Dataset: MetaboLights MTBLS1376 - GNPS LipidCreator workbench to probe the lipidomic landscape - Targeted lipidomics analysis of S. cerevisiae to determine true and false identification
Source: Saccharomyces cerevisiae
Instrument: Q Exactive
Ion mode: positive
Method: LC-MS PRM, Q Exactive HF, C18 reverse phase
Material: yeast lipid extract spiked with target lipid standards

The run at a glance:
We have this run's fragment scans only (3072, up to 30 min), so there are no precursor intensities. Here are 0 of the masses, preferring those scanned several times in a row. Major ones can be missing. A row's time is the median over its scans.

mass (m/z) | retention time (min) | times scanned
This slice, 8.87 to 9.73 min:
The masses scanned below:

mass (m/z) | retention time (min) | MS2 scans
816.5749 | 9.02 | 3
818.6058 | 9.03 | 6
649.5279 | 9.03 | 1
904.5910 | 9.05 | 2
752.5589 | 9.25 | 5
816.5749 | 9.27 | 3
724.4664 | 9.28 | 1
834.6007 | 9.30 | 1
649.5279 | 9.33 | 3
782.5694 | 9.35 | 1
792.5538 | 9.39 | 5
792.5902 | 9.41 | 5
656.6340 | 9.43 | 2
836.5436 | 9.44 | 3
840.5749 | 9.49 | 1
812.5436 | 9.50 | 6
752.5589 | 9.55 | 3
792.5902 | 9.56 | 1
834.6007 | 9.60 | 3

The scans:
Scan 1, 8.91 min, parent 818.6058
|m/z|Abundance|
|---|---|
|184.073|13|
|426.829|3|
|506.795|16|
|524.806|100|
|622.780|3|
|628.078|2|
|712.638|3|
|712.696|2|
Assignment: Ion formula probably C48H85NO7P+. The call may need more than this one scan. Some main peaks are unassigned, so the spectrum may be mixed.

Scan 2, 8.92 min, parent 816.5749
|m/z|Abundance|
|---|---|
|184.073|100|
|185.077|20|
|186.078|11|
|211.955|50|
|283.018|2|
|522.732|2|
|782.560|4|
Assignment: [M+H]+ of PS 38:2, C44H82NO10P.

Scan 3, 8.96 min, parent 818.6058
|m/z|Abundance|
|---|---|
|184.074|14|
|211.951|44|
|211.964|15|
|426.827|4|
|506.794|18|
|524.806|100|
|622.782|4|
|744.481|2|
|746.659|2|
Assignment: Ion formula probably C48H85NO7P+. The call may need more than this one scan. Some main peaks are unassigned, so the spectrum may be mixed.

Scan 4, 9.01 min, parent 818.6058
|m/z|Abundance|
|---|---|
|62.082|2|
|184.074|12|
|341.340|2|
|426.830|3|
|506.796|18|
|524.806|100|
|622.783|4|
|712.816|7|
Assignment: Ion formula probably C48H85NO7P+. The call may need more than this one scan. Some main peaks are unassigned, so the spectrum may be mixed.

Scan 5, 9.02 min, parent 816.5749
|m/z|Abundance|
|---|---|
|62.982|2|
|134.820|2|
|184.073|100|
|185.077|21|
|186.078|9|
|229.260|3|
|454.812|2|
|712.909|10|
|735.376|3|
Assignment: [M+H]+ of PS 38:2, C44H82NO10P.

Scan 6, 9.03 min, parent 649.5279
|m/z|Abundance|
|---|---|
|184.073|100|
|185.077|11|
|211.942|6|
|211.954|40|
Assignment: [M+H]+ of SM 30:0;O2, C35H73N2O6P (rule-based lipid annotation).

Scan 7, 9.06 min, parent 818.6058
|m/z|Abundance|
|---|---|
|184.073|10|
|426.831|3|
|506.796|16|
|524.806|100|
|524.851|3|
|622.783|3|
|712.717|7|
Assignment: Ion formula probably C48H85NO7P+. The call may need more than this one scan. Some main peaks are unassigned, so the spectrum may be mixed.

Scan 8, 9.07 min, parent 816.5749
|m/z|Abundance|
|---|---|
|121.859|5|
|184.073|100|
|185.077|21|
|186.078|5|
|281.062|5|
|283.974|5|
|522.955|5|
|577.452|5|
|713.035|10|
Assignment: [M+H]+ of PS 38:2, C44H82NO10P.

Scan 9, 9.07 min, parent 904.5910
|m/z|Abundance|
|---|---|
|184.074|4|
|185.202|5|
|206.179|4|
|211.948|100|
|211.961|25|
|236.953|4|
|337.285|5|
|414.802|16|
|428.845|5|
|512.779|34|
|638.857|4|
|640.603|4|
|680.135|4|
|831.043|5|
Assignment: Ion formula probably C47H87NO13P+. Some main peaks are unassigned, so the spectrum may be mixed.

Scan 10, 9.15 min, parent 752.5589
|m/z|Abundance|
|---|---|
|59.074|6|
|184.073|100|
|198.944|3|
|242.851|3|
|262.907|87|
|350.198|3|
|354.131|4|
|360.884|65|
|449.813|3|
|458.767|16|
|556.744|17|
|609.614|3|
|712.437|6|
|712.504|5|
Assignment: Ion formula probably C43H79NO7P+. Some main peaks are unassigned, so the spectrum may be mixed.

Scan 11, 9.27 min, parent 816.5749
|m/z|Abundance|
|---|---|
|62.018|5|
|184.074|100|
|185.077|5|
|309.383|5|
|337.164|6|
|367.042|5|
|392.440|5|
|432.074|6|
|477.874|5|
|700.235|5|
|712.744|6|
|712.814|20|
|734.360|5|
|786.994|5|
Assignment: Likely the lipid PC 36:3;O2 (C44H82NO10P, [M+H]+).
Annotated peaks:
  337.164: C18H25O6+

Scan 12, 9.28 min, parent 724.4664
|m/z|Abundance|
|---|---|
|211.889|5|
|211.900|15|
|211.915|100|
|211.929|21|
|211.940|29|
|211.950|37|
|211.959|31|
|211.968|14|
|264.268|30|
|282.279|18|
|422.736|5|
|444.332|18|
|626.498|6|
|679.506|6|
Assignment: Ion formula probably C36H70NO11S+. Some main peaks are unassigned, so the spectrum may be mixed.

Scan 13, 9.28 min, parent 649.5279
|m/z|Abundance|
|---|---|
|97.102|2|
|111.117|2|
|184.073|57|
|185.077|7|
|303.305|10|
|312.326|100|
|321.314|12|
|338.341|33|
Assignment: Level 3: SM 30:0;O2 | C35H73N2O6P | [M+H]+. Only the total of carbons and double bonds is known.
Annotated peaks:
  303.305: C22H39+
  312.326: C20H42NO+
  321.314: C22H41O+
  338.341: C22H44NO+

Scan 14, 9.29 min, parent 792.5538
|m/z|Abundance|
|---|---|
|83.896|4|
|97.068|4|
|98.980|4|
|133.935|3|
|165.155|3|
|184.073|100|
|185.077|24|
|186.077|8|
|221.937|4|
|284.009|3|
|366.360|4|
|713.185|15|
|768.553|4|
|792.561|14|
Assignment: Composition C45H79NO8P+; not identified further. Class: Glycerophospholipids.

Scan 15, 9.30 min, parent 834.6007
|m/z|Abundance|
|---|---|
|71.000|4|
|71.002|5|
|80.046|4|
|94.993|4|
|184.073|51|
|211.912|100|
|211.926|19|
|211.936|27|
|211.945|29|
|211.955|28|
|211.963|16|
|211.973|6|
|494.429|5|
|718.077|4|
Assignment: phosphatidylcholine; PC 40:6; C48H84NO8P; [M+H]+. Sum composition; the individual chains are not resolved.

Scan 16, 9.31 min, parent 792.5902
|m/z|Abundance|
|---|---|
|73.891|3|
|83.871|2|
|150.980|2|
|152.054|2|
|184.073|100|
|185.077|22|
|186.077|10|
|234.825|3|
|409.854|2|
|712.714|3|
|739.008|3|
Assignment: ether phosphatidylcholine; PC O-38:6; C46H82NO7P; [M+H]+.

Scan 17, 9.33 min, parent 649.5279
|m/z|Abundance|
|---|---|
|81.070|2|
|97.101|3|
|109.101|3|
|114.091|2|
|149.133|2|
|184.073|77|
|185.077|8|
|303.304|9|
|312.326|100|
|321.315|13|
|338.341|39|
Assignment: SM 30:0;O2, C35H73N2O6P, [M+H]+; sphingomyelin by its class-specific fragments. Sum composition; the individual chains are not resolved.
Annotated peaks:
  303.304: C22H39+
  312.326: C20H42NO+
  321.315: C22H41O+
  338.341: C22H44NO+

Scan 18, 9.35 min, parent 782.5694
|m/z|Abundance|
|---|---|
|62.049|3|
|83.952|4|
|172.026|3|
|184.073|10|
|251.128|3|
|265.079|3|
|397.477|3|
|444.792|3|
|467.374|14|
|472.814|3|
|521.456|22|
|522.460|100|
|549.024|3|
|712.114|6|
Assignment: Composition C44H81NO8P+; not identified further.

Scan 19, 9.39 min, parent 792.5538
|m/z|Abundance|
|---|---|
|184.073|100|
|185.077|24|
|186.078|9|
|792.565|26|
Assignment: Ion formula probably C45H79NO8P+.

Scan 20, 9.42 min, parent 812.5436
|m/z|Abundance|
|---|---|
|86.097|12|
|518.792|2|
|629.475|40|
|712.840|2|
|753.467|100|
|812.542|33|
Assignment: Ion formula probably C44H79NO10P+. The call may need more than this one scan.

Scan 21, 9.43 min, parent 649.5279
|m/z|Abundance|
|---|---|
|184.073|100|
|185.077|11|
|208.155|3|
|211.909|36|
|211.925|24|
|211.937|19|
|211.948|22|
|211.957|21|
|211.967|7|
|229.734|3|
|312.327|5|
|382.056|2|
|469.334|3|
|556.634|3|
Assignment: sphingomyelin; SM 30:0;O2; C35H73N2O6P; [M+H]+.
Annotated peaks:
  312.327: C20H42NO+

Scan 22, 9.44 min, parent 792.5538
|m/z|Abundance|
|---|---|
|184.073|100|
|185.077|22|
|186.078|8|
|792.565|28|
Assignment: Ion formula probably C45H79NO8P+.

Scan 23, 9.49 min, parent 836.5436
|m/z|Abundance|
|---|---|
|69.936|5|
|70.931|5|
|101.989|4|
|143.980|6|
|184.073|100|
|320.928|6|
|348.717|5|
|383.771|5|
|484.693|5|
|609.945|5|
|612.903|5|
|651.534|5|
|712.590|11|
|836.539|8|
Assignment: Likely formula C46H78NO10P ([M+H]+, ion C46H79NO10P+). Class: Glycerophospholipids.
Annotated peaks:
  712.590: C45H78NO5+
  836.539: C46H79NO10P+ (precursor)

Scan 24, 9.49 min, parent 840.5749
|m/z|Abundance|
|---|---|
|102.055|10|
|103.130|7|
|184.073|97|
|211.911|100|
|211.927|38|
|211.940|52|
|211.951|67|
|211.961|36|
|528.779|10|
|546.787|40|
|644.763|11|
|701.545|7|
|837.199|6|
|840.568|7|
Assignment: Ion formula probably C46H83NO10P+. Some main peaks are unassigned, so the spectrum may be mixed.

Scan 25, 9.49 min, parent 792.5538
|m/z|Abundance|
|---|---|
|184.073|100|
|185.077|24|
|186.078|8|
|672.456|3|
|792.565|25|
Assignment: Ion formula probably C45H79NO8P+.

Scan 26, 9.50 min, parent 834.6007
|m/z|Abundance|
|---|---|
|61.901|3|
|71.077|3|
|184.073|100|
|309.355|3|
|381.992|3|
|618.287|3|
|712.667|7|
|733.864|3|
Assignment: [M+H]+ of PC 40:6, C48H84NO8P (rule-based lipid annotation).

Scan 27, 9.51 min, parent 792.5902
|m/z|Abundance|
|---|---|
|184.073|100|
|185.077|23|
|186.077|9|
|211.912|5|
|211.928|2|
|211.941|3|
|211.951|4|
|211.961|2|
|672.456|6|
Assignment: [M+H]+ of PC O-38:6, C46H82NO7P (rule-based lipid annotation).

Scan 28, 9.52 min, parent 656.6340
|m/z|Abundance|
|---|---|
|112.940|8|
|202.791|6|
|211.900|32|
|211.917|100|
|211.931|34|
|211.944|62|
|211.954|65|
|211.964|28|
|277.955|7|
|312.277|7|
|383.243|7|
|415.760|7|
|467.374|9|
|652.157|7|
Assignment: Likely inorganic or metal-containing ion.

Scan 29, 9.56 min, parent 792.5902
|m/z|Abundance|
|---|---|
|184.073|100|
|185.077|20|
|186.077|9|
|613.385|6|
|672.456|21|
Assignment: Lipid: PC O-38:6 (C46H82NO7P, [M+H]+).

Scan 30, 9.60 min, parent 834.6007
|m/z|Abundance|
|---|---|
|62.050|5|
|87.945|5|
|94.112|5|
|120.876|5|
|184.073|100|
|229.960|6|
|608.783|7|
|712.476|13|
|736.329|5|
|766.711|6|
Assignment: [M+H]+ of PC 40:6, C48H84NO8P (rule-based lipid annotation).

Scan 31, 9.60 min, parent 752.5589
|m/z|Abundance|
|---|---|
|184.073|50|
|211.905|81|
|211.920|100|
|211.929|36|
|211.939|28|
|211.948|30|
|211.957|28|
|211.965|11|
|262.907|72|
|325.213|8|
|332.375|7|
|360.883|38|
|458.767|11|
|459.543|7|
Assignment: Formula only (level 4): ion C43H79NO7P+; adduct uncertain.

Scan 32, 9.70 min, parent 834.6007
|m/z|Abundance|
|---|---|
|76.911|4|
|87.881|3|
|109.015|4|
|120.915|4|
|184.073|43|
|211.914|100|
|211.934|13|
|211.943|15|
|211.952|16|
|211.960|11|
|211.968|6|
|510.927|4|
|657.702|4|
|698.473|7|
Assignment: Ion formula probably C48H85NO8P+. Some main peaks are unassigned, so the spectrum may be mixed.

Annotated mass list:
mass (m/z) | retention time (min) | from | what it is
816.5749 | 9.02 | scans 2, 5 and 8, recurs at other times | PS 38:2, C44H82NO10P [M+H]+ (perhaps background, or a peak's tail)
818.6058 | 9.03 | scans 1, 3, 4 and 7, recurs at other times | tentatively C48H85NO7P+ (the spectrum may be mixed) (perhaps background, or a peak's tail)
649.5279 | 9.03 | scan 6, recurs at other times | SM 30:0;O2, C35H73N2O6P [M+H]+ (perhaps background, or a peak's tail)
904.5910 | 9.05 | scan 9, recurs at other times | tentatively C47H87NO13P+ (the spectrum may be mixed) (perhaps background, or a peak's tail)
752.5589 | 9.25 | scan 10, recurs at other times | tentatively C43H79NO7P+ (the spectrum may be mixed) (perhaps background, or a peak's tail)
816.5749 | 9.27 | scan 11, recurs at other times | likely PC 36:3;O2, C44H82NO10P [M+H]+ (perhaps background, or a peak's tail)
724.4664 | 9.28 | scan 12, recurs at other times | tentatively C36H70NO11S+ (the spectrum may be mixed) (perhaps background, or a peak's tail)
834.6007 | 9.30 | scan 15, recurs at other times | PC 40:6, C48H84NO8P [M+H]+ (perhaps background, or a peak's tail)
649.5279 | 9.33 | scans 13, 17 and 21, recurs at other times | SM 30:0;O2, C35H73N2O6P [M+H]+ (perhaps background, or a peak's tail)
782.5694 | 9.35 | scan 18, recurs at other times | probably C44H81NO8P+ (perhaps background, or a peak's tail)
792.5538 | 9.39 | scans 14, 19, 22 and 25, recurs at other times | C45H79NO8P+ (perhaps background, or a peak's tail)
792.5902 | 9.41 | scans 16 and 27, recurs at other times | PC O-38:6, C46H82NO7P [M+H]+ (perhaps background, or a peak's tail)
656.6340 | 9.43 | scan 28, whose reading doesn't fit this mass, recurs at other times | no label (perhaps background, or a peak's tail)
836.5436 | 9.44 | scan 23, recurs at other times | probably C46H78NO10P [M+H]+ (perhaps background, or a peak's tail)
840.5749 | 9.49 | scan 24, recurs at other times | tentatively C46H83NO10P+ (the spectrum may be mixed) (perhaps background, or a peak's tail)
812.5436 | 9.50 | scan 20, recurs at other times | tentatively C44H79NO10P+ (perhaps background, or a peak's tail)
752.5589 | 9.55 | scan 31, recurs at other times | C43H79NO7P+ (perhaps background, or a peak's tail)
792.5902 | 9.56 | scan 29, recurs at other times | PC O-38:6, C46H82NO7P [M+H]+ (perhaps background, or a peak's tail)
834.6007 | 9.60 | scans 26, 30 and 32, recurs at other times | PC 40:6, C48H84NO8P [M+H]+ (perhaps background, or a peak's tail)